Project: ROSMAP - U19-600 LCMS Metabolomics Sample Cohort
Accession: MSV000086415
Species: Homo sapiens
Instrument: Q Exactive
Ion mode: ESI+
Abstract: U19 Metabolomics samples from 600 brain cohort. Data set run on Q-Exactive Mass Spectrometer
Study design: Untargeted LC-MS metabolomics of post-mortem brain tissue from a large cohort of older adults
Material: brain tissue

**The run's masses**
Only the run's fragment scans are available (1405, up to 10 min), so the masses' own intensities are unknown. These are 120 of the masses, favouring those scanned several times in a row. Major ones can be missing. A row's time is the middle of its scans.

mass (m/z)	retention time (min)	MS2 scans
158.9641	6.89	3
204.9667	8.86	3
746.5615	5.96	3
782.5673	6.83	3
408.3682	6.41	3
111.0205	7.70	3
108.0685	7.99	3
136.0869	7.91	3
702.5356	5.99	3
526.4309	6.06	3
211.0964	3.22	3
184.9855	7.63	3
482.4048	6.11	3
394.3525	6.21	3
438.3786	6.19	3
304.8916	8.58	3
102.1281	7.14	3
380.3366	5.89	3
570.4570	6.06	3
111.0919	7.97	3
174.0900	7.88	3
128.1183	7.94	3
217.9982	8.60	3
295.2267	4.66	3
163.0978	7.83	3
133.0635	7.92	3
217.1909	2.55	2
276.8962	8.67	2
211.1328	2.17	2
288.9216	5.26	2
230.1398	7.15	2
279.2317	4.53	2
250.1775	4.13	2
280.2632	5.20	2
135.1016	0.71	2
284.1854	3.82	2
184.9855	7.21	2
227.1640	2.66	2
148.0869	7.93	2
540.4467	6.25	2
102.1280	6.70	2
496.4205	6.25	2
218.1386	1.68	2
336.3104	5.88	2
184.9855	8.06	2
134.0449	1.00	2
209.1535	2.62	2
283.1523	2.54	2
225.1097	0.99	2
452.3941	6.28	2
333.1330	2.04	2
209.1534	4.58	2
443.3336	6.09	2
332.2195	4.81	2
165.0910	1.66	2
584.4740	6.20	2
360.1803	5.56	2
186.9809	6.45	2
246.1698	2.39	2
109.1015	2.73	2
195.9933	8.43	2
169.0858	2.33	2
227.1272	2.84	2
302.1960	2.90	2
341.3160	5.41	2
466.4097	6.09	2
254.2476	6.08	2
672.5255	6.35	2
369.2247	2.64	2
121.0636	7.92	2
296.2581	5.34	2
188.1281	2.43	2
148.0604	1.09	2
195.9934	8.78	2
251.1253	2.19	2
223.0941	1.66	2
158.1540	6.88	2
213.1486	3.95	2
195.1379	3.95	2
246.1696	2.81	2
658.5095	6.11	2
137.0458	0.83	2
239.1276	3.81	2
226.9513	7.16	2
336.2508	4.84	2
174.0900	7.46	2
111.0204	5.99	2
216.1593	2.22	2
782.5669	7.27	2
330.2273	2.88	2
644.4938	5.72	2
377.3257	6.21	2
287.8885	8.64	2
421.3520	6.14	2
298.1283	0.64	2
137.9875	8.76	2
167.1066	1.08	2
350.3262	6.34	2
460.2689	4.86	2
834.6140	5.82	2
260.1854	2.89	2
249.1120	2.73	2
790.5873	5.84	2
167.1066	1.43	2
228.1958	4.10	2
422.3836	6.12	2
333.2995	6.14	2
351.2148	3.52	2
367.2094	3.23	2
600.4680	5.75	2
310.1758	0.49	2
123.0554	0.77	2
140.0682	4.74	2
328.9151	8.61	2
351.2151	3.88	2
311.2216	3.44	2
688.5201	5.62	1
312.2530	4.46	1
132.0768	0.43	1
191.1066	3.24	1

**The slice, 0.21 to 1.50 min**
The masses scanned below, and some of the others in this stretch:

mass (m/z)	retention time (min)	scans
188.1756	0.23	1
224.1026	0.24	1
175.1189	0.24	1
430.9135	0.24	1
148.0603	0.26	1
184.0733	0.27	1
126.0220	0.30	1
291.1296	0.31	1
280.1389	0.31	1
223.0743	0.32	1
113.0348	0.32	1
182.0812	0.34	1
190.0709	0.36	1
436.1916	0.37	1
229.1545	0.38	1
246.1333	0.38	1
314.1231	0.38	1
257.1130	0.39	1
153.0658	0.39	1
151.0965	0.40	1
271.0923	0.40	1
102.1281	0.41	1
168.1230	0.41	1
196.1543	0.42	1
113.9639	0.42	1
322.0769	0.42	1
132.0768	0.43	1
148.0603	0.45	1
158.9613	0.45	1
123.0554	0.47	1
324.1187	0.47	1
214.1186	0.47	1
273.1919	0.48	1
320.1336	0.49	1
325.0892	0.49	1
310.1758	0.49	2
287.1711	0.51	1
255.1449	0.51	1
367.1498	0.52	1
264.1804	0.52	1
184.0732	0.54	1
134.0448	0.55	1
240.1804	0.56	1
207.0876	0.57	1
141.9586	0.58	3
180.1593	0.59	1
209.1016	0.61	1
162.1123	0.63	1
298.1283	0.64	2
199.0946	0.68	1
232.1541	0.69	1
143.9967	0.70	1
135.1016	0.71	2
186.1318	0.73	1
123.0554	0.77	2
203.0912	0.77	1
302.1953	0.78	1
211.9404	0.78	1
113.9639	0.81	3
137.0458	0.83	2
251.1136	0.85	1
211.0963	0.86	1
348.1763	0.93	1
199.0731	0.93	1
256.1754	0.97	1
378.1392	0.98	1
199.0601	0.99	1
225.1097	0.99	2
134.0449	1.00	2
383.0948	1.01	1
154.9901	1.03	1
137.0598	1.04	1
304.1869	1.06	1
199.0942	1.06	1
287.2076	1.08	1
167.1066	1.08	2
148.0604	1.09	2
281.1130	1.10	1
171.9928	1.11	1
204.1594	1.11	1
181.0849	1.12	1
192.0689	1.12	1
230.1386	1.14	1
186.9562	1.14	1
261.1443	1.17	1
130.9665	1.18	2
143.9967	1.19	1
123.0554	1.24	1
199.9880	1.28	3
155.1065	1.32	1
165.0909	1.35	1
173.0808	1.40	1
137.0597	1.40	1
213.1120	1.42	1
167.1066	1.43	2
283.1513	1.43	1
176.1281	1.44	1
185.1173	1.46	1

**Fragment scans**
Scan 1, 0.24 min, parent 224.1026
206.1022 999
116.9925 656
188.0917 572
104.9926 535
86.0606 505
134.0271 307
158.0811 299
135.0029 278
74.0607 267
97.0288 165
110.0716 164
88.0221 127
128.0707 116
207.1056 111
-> Best ion formula, uncertain: C10H14N3O3+. This ion alone may not settle the call. Much of the strong signal is not assigned to this ion.

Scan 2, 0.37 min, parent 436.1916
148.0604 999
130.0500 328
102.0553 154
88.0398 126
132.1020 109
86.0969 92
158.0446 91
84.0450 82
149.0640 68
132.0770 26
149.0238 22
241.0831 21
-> By mass alone: 148.0604 C5H10NO4+, 132.1020 C6H14NO2+, 130.0500 C5H8NO3+, 102.0553 C4H8NO2+, 88.0398 C3H6NO2+, 86.0969 C5H12N+, 84.0450 C4H6NO+. No confident formula. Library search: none.

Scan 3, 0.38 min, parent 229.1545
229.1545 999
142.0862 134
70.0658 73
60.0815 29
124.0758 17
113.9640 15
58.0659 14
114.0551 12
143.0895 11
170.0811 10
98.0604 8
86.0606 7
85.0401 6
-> [M]+ of C11H21N2O3, probably Tmap, CC(C(=O)N1CCCC1C(=O)[O-])[N+](C)(C)C.
Annotated peaks:
  58.0659 = C3H8N+ (C8H13NO3 lost)
  60.0815 = C3H10N+ protonated trimethylamine
  70.0658 = C4H8N+ pyrrolinium (proline/pyrrolidine immonium)
  85.0401 = C3H5N2O+ (C8H16O2 lost)
  86.0606 = C4H8NO+ (C7H13NO2 lost)
  98.0604 = C5H8NO+ (C6H13NO2 lost)
  114.0551 = C5H8NO2+ (C6H13NO lost)
  124.0758 = C7H10NO+ (C4H11NO2 lost)
  142.0862 = C7H12NO2+ (C4H9NO lost)
  170.0811 = C8H12NO3+ (C3H9N lost)
  229.1545 = C11H21N2O3+ precursor
Possible structures for C11H20N2O3 [M]+ (probability):
  Tmap, CC(C(=O)N1CCCC1C(=O)[O-])[N+](C)(C)C: 0.70
  none of these: 0.30

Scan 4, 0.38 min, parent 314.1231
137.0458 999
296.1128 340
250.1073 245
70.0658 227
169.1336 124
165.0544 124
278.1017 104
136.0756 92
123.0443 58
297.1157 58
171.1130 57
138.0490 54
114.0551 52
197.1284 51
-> Likely formula C14H19NO7 ([M+H]+, ion C14H20NO7+).

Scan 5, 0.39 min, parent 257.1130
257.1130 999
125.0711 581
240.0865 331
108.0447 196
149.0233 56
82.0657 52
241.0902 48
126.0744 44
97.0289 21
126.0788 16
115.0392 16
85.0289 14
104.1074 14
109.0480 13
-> [M+H]+ of C11H16N2O5; best candidate, uncertain: 1-(beta-Ribofuranosyl)-1,4-dihydronicotinamide, NC(=O)C1=CN(C2OC(CO)C(O)C2O)C=CC1.
Annotated peaks:
  82.0657 = C5H8N+ (C6H9NO5 lost)
  108.0447 = C6H6NO+ (C5H11NO4 lost)
  125.0711 = C6H9N2O+ (C5H8O4 lost)
  149.0233 = C8H5O3+
  240.0865 = C11H14NO5+ (NH3 lost)
  257.1130 = C11H17N2O5+ precursor
Possible structures for C11H16N2O5 [M+H]+ (probability):
  1-(beta-Ribofuranosyl)-1,4-dihydronicotinamide, NC(=O)C1=CN(C2OC(CO)C(O)C2O)C=CC1: 0.53
  O=C(NC1OC(CO)C(O)C1O)C1=CN=CCC1: 0.04
  none of these: 0.43

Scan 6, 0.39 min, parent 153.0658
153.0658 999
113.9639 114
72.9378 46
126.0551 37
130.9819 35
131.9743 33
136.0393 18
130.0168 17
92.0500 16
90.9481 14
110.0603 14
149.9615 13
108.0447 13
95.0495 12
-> Likely formula C7H8N2O2 ([M+H]+, ion C7H9N2O2+).

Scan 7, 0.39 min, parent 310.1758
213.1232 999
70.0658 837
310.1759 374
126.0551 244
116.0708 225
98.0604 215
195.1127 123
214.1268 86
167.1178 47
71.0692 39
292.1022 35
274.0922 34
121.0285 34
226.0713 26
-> [M+H]+ of C15H23N3O4; probably Pro-Pro-Pro, O=C(O)C1CCCN1C(=O)C1CCCN1C(=O)C1CCCN1 or a near isomer.
Annotated peaks:
  70.0658 = C4H8N+
  98.0604 = C5H8NO+
  116.0708 = C5H10NO2+ (C10H14N2O2 lost)
  126.0551 = C6H8NO2+ (C9H16N2O2 lost)
  167.1178 = C9H15N2O+ (C6H9NO3 lost)
  195.1127 = C10H15N2O2+ (C5H9NO2 lost)
  213.1232 = C10H17N2O3+ (C5H7NO lost)
  310.1759 = C15H24N3O4+ precursor

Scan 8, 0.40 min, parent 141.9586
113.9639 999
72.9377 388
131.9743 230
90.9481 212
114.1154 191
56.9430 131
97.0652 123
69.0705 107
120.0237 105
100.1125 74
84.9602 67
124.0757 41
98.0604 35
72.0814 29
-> Reads as inorganic or metal-containing ion.

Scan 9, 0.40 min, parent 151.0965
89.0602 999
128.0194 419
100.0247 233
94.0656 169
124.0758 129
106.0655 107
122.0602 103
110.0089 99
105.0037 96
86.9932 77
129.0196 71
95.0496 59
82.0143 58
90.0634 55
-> [M+H]+ of C6H14O4, probably Triethylene glycol, OCCOCCOCCO.

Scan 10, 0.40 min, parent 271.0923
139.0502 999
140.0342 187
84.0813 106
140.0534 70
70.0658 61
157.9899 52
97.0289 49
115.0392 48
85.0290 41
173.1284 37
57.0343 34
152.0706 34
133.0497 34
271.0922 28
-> Likely formula C11H14N2O6 ([M+H]+, ion C11H15N2O6+).
Annotated peaks:
  70.0658 = C4H8N+
  84.0813 = C5H10N+ (C6H5NO6 lost)
  85.0290 = C4H5O2+ (C7H10N2O4 lost)
  97.0289 = C5H5O2+ (C6H10N2O4 lost)
  115.0392 = C5H7O3+ (C6H8N2O3 lost)
  139.0502 = C6H7N2O2+ (C5H8O4 lost)
  140.0342 = C6H6NO3+ (C5H9NO3 lost)
  271.0922 = C11H15N2O6+ precursor
Possible structures for C11H14N2O6 [M+H]+ (probability):
  1 Beta-ribofuranosylpyridin-4-one 3-carboxamide, NC(=O)c1cn(C2OC(CO)C(O)C2O)ccc1=O: 0.13
  none of these: 0.87

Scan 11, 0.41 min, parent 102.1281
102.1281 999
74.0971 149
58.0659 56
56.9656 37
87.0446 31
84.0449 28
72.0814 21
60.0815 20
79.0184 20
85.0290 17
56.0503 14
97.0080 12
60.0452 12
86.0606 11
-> [M+H]+ of C6H15N; best candidate, uncertain: Triethylamine, CCN(CC)CC.
Annotated peaks:
  58.0659 = C3H8N+ (C3H8 lost)
  60.0815 = C3H10N+ (C3H6 lost)
  72.0814 = C4H10N+ (C2H6 lost)
  74.0971 = C4H12N+ (C2H4 lost)
  102.1281 = C6H16N+ precursor
Possible structures for C6H15N [M+H]+ (probability):
  Triethylamine, CCN(CC)CC: 0.69
  N,N-dimethylbutylamine, CCCCN(C)C: 0.03
  none of these: 0.28

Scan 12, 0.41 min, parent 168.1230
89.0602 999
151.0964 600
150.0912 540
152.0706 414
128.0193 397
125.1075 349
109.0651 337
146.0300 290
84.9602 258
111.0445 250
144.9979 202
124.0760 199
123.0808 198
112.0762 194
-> Comes out with scan 9, and together they fit one molecule, C6H14O4, as [M+H]+ there and [M+NH4]+ here. So this ion is probably C6H18NO4+.

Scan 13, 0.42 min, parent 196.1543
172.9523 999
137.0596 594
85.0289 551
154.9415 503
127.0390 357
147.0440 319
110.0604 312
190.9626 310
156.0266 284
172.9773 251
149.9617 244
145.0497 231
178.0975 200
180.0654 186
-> No confident formula. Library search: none.

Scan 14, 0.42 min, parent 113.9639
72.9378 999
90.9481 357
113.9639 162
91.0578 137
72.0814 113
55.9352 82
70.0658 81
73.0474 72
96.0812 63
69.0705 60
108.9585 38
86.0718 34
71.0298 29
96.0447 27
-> Reads as iron adduct ion (FeC2H4NO+).

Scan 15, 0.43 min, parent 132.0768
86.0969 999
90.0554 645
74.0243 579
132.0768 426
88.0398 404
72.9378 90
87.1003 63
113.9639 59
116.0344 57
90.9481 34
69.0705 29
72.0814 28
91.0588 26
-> The ion is C4H10N3O2+.
Annotated peaks:
  74.0243 = C2H4NO2+ (C2H6N2 lost)
  88.0398 = C3H6NO2+ (CH4N2 lost)
  90.0554 = C3H8NO2+ (CH2N2 lost)
  132.0768 = C4H10N3O2+ precursor

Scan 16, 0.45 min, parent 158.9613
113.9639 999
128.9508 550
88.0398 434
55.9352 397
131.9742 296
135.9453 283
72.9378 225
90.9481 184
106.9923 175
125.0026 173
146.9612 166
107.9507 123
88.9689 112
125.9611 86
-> Reads as inorganic or metal-containing ion.

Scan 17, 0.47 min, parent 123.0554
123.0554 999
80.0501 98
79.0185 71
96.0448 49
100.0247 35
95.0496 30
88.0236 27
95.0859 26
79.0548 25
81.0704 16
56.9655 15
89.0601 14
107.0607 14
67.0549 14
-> [M+H]+ of C6H6N2O, probably Nicotinamide, NC(=O)c1cccnc1.
Annotated peaks:
  67.0549 = C5H7+ (CN2O lost)
  79.0185 = C5H3O+ (CH4N2 lost)
  80.0501 = C5H6N+ (HNCO lost)
  96.0448 = C5H6NO+ (HCN lost)
  123.0554 = C6H7N2O+ precursor
Possible structures for C6H6N2O [M+H]+ (probability):
  Nicotinamide, NC(=O)c1cccnc1: 0.85
  none of these: 0.15

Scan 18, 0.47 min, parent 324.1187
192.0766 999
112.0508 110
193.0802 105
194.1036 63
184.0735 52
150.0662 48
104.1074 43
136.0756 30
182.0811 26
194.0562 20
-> Likely formula C14H17N3O6 ([M+H]+, ion C14H18N3O6+). A better scan would help confirm this.
Annotated peaks:
  112.0508 = C4H6N3O+
  150.0662 = C7H8N3O+ (C7H10O5 lost)
  192.0766 = C9H10N3O2+ (C5H8O4 lost)
Possible structures for C14H17N3O6 [M+H]+ (probability):
  C#CCCC(=O)Nc1ccn(C2OC(CO)C(O)C2O)c(=O)n1 (in silico): 0.15
  none of these: 0.85

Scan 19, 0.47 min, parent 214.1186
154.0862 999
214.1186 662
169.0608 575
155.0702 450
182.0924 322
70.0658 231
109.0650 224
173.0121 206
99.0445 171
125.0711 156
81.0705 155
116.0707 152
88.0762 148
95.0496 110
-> Best ion formula, uncertain: C9H16N3O3+.
Annotated peaks:
  70.0658 = C4H8N+ (C5H8N2O3 lost)
  81.0705 = C6H9+ (C3H7N3O3 lost)
  88.0762 = C4H10NO+ (C5H6N2O2 lost)
  95.0496 = C6H7O+ (C3H9N3O2 lost)
  99.0445 = C5H7O2+ (C4H9N3O lost)
  109.0650 = C7H9O+ (C2H7N3O2 lost)
  116.0707 = C5H10NO2+ (C4H6N2O lost)
  125.0711 = C6H9N2O+ (C3H7NO2 lost)
  154.0862 = C8H12NO2+ (CH4N2O lost)
  155.0702 = C8H11O3+ (CH5N3 lost)
  169.0608 = C7H9N2O3+ (C2H7N lost)
  182.0924 = C8H12N3O2+ (CH4O lost)
  214.1186 = C9H16N3O3+ precursor

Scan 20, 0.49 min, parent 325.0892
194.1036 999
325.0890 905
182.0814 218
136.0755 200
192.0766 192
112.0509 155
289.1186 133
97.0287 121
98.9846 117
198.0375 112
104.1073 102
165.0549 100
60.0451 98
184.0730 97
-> Best ion formula, uncertain: C13H18NaO8+. A better scan would help confirm this. Much of the strong signal is not assigned to this ion.

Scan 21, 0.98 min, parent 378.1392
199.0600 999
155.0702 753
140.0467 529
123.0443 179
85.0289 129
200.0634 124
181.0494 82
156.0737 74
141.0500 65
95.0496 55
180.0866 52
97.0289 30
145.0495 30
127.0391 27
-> [M+NH4]+ of C15H20O10: Glucosyringic acid, COc1cc(C(=O)O)cc(OC)c1OC1OC(CO)C(O)C(O)C1O, or an isomer much like it.
Annotated peaks:
  85.0289 = C4H5O2+
  95.0496 = C6H7O+
  123.0443 = C7H7O2+
  140.0467 = C7H8O3+•
  155.0702 = C8H11O3+
  180.0866 = C6H14NO5+ (C9H10O5 lost)
  181.0494 = C9H9O4+ (C6H15NO6 lost)
  199.0600 = C9H11O5+ (C6H13NO5 lost)
Possible structures for C15H20O10 [M+NH4]+ (probability):
  Glucosyringic acid, COc1cc(C(=O)O)cc(OC)c1OC1OC(CO)C(O)C(O)C1O: 0.40
  Benzoic acid + 1O, 2MeO, O-Hex, COc1cc(C(=O)OC2OC(CO)C(O)C(O)C2O)cc(OC)c1O: 0.12
  none of these: 0.48

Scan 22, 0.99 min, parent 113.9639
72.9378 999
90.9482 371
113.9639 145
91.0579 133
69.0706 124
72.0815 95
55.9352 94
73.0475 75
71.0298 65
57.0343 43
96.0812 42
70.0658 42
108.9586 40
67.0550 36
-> Reads as iron adduct ion (FeC2H4NO+).

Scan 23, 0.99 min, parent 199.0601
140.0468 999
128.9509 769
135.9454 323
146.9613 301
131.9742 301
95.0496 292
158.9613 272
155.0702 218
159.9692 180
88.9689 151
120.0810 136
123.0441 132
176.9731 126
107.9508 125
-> Neutral losses: CO2 to 155.0702. By mass alone: 155.0702 C8H11O3+, 123.0441 C7H7O2+, 120.0810 C8H10N+, 95.0496 C6H7O+. No confident formula. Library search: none.

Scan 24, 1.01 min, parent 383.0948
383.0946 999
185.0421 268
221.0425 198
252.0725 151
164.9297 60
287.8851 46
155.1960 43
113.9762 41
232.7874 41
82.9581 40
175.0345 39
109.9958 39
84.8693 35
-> Appears at about the same time as scan 21, and together they fit one molecule, C15H20O10, as [M+NH4]+ there and [M+Na]+ here. So this ion is probably C15H20NaO10+.

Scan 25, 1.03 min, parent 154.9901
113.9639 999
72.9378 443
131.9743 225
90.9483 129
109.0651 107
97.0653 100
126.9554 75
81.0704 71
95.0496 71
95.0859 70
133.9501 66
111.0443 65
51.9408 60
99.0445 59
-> Reads as inorganic or metal-containing ion.

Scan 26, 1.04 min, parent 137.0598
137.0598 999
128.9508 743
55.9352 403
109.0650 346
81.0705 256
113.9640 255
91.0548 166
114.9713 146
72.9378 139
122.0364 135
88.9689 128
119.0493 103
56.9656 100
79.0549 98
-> The ion is C8H9O2+.

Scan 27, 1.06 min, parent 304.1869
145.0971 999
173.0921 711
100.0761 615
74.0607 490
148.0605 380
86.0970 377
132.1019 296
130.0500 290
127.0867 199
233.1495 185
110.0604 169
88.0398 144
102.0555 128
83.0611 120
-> [M+H]+ of C13H25N3O5; a weak lead is Ala-Thr-Leu, CC(C)CC(NC(=O)C(NC(=O)C(C)N)C(C)O)C(=O)O or something close to it.
Annotated peaks:
  74.0607 = C3H8NO+
  83.0611 = C4H7N2+
  86.0970 = C5H12N+
  88.0398 = C3H6NO2+
  100.0761 = C5H10NO+
  102.0555 = C4H8NO2+
  110.0604 = C6H8NO+ (C7H18N2O4 lost)
  127.0867 = C6H11N2O+ (C7H15NO4 lost)
  130.0500 = C5H8NO3+ (C8H18N2O2 lost)
  132.1019 = C6H14NO2+ (C7H12N2O3 lost)
  145.0971 = C6H13N2O2+ (C7H13NO3 lost)
  148.0605 = C5H10NO4+ (C8H16N2O lost)
  173.0921 = C7H13N2O3+ (C6H13NO2 lost)
  233.1495 = C10H21N2O4+ (C3H5NO lost)
Possible structures for C13H25N3O5 [M+H]+ (probability):
  Ala-Thr-Leu, CC(C)CC(NC(=O)C(NC(=O)C(C)N)C(C)O)C(=O)O: 0.27
  Ala-Thr-Ile, CCC(C)C(NC(=O)C(NC(=O)C(C)N)C(C)O)C(=O)O: 0.07
  none of these: 0.66

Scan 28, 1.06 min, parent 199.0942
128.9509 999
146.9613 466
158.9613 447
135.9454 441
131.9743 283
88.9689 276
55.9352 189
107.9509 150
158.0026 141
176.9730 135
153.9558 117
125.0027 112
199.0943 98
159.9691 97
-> Best ion formula, uncertain: C8H16NaO4+. This ion alone may not settle the call. Much of the strong signal is not assigned to this ion.

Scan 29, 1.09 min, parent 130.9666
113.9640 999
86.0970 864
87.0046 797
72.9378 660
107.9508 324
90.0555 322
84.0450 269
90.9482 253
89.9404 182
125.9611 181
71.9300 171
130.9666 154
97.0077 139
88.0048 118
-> Reads as iron adduct ion (FeC2H5NO2+).

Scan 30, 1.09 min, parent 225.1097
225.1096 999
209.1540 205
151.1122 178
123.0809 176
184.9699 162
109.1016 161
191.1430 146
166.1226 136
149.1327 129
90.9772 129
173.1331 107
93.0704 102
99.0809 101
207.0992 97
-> Likely formula C10H18O4 ([M+Na]+, ion C10H18NaO4+). This ion alone may not settle the call.
Annotated peaks:
  93.0704 = C7H9+
  99.0809 = C6H11O+ (C4H7NaO3 lost)
  109.1016 = C8H13+ (C2H5NaO4 lost)
  123.0809 = C8H11O+
  151.1122 = C10H15O+
  207.0992 = C10H16NaO3+ (H2O lost)
  225.1096 = C10H18NaO4+ precursor

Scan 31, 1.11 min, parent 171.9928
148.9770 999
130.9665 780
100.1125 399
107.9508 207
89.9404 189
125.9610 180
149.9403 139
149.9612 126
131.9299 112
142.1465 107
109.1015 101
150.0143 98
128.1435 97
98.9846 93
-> Reads as inorganic or metal-containing ion.

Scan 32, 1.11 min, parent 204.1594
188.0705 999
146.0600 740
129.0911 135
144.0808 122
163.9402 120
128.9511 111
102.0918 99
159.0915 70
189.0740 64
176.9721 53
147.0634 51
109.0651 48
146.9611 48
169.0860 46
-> Best ion formula, uncertain: C10H22NO3+. A better scan would help confirm this. Much of the strong signal is not assigned to this ion.

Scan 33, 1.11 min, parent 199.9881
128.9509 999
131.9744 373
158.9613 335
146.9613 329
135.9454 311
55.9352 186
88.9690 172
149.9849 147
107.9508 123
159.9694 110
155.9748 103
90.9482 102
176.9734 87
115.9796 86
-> Reads as inorganic or metal-containing ion.

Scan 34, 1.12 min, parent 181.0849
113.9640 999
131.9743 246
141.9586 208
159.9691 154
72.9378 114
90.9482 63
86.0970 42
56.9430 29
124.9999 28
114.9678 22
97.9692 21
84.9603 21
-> Reads as inorganic or metal-containing ion.

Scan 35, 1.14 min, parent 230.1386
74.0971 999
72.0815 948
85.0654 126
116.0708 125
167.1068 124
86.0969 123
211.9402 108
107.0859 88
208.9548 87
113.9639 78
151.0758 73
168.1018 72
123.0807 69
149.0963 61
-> Likely formula C11H19NO4 ([M+H]+, ion C11H20NO4+).
Annotated peaks:
  72.0815 = C4H10N+ (C7H10O4 lost)
  74.0971 = C4H12N+ (C7H8O4 lost)
  85.0654 = C5H9O+ (C6H11NO3 lost)
  86.0969 = C5H12N+ (C6H8O4 lost)
  107.0859 = C8H11+ (C3H9NO4 lost)
  116.0708 = C5H10NO2+ (C6H10O2 lost)
  123.0807 = C8H11O+ (C3H9NO3 lost)
  149.0963 = C10H13O+
  151.0758 = C9H11O2+
  167.1068 = C10H15O2+ (CH5NO2 lost)
  168.1018 = C9H14NO2+ (C2H6O2 lost)

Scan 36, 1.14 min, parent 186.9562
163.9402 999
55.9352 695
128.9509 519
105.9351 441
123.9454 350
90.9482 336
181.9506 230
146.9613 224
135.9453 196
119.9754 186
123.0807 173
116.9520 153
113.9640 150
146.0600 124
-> Reads as inorganic or metal-containing ion.

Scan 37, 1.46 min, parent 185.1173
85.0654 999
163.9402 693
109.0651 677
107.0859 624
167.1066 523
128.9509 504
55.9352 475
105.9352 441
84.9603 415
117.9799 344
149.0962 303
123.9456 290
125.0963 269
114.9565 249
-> Likely formula C10H16O3 ([M+H]+, ion C10H17O3+). Much of the strong signal is not assigned to this ion.

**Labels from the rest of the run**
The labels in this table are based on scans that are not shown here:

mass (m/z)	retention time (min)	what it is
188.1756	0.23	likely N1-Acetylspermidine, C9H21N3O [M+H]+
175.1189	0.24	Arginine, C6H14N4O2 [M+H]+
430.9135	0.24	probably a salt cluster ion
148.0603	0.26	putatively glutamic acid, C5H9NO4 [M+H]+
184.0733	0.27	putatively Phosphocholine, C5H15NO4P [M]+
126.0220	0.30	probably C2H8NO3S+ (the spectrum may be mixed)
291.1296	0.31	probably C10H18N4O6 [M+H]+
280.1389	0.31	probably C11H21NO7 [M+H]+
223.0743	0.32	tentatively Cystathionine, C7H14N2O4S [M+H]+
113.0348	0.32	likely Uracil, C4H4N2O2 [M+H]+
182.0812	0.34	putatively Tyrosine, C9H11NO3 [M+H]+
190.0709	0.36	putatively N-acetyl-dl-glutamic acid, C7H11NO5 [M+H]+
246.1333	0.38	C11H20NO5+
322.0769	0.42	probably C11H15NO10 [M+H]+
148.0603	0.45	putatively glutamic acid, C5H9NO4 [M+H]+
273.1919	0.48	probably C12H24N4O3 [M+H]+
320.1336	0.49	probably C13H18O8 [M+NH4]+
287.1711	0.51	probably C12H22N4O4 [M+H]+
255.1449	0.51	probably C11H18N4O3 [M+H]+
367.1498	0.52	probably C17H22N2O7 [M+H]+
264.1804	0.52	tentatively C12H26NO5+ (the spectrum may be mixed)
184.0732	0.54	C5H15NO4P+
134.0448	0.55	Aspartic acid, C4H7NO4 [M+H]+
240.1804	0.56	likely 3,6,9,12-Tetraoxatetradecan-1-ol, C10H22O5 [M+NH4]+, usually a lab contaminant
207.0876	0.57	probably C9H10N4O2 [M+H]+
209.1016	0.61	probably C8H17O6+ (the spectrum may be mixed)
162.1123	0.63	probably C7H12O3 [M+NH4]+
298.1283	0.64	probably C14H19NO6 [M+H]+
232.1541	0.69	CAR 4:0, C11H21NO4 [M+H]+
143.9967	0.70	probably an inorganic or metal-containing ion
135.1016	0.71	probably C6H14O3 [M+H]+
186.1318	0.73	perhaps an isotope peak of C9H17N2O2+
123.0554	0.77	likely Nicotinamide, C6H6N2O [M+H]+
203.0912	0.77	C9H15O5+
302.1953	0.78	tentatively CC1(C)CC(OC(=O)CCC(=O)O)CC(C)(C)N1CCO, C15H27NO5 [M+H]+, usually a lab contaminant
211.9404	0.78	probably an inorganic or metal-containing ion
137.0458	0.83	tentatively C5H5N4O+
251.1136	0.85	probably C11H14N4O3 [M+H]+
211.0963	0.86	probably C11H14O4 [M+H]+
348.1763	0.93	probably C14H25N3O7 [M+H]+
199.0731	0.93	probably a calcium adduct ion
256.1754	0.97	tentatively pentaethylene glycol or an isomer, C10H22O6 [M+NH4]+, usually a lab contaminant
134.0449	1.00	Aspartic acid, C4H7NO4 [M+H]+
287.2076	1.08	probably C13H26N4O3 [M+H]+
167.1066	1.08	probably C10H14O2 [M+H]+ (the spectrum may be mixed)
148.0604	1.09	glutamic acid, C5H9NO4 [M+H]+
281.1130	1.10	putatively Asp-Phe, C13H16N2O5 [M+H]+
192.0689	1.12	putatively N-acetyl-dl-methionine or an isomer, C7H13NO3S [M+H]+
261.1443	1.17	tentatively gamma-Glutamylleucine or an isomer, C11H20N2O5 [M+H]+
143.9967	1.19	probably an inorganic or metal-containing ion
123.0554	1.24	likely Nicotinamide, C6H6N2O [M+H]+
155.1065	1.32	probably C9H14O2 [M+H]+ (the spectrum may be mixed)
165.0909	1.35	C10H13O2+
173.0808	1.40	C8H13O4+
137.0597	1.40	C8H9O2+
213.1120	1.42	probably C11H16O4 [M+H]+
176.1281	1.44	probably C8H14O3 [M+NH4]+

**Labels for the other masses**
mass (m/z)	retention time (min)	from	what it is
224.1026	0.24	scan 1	tentatively C10H14N3O3+ (the spectrum may be mixed)
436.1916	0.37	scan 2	unassigned
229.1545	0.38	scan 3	likely Tmap, C11H21N2O3 [M]+
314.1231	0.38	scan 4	probably C14H19NO7 [M+H]+
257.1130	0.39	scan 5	tentatively 1-(beta-Ribofuranosyl)-1,4-dihydronicotinamide, C11H16N2O5 [M+H]+
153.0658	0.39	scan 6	probably C7H8N2O2 [M+H]+
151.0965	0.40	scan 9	likely Triethylene glycol, C6H14O4 [M+H]+, usually a lab contaminant
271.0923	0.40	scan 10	probably C11H14N2O6 [M+H]+
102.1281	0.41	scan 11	tentatively Triethylamine, C6H15N [M+H]+, usually a lab contaminant
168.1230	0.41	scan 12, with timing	probably [M+NH4]+ of the molecule that gives 151.0965 (likely Triethylene glycol), usually a lab contaminant
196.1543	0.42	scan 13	unassigned
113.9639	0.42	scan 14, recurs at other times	probably an iron adduct ion (perhaps background, or a peak's tail)
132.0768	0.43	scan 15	C4H10N3O2+
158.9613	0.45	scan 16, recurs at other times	probably an inorganic or metal-containing ion (perhaps background, or a peak's tail)
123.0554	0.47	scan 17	likely Nicotinamide, C6H6N2O [M+H]+
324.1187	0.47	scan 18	probably C14H17N3O6 [M+H]+
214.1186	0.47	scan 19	tentatively C9H16N3O3+
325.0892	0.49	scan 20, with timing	probably [M+Na]+ of the molecule that gives 320.1336 (C13H18O8)
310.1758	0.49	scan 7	likely Pro-Pro-Pro or an isomer, C15H23N3O4 [M+H]+
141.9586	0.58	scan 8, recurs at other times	probably an inorganic or metal-containing ion (perhaps background, or a peak's tail)
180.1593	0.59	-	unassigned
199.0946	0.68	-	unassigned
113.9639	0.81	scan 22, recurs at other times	probably an iron adduct ion (perhaps background, or a peak's tail)
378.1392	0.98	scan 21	Glucosyringic acid or an isomer, C15H20O10 [M+NH4]+
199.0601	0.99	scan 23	unassigned
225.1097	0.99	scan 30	probably C10H18O4 [M+Na]+
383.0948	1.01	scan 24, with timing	probably [M+Na]+ of the molecule that gives 378.1392 (Glucosyringic acid or an isomer)
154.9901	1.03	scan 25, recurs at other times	probably an inorganic or metal-containing ion (perhaps background, or a peak's tail)
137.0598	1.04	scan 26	probably C8H9O2+
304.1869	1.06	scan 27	tentatively Ala-Thr-Leu or an isomer, C13H25N3O5 [M+H]+
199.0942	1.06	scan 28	tentatively C8H16NaO4+ (the spectrum may be mixed)
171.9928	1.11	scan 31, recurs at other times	probably an inorganic or metal-containing ion (perhaps background, or a peak's tail)
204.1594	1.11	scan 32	tentatively C10H22NO3+ (the spectrum may be mixed)
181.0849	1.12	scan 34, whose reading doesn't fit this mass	unassigned
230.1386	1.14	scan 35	probably C11H19NO4 [M+H]+
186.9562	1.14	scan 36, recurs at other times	probably an inorganic or metal-containing ion (perhaps background, or a peak's tail)
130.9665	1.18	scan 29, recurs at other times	probably an iron adduct ion (perhaps background, or a peak's tail)
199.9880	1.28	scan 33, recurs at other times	probably an inorganic or metal-containing ion (perhaps background, or a peak's tail)
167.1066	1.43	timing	probably [M+H-H2O]+ of the molecule that gives 185.1173 (C10H16O3)
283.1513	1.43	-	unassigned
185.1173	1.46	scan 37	probably C10H16O3 [M+H]+ (the spectrum may be mixed)

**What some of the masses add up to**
- At 0.40 min, 2 masses probably come from one molecule, likely Triethylene glycol (C6H14O4), usually a lab contaminant: 151.0965 [M+H]+ and 168.1230 [M+NH4]+.
- At 0.49 min, 2 masses probably come from one molecule, C13H18O8: 320.1336 [M+NH4]+ and 325.0892 [M+Na]+.
- At 0.98 min, 2 masses probably come from one molecule, Glucosyringic acid or an isomer (C15H20O10): 378.1392 [M+NH4]+ and 383.0948 [M+Na]+.
- At 1.46 min, 2 masses probably come from one molecule, C10H16O3: 185.1173 [M+H]+ and 167.1066 [M+H-H2O]+.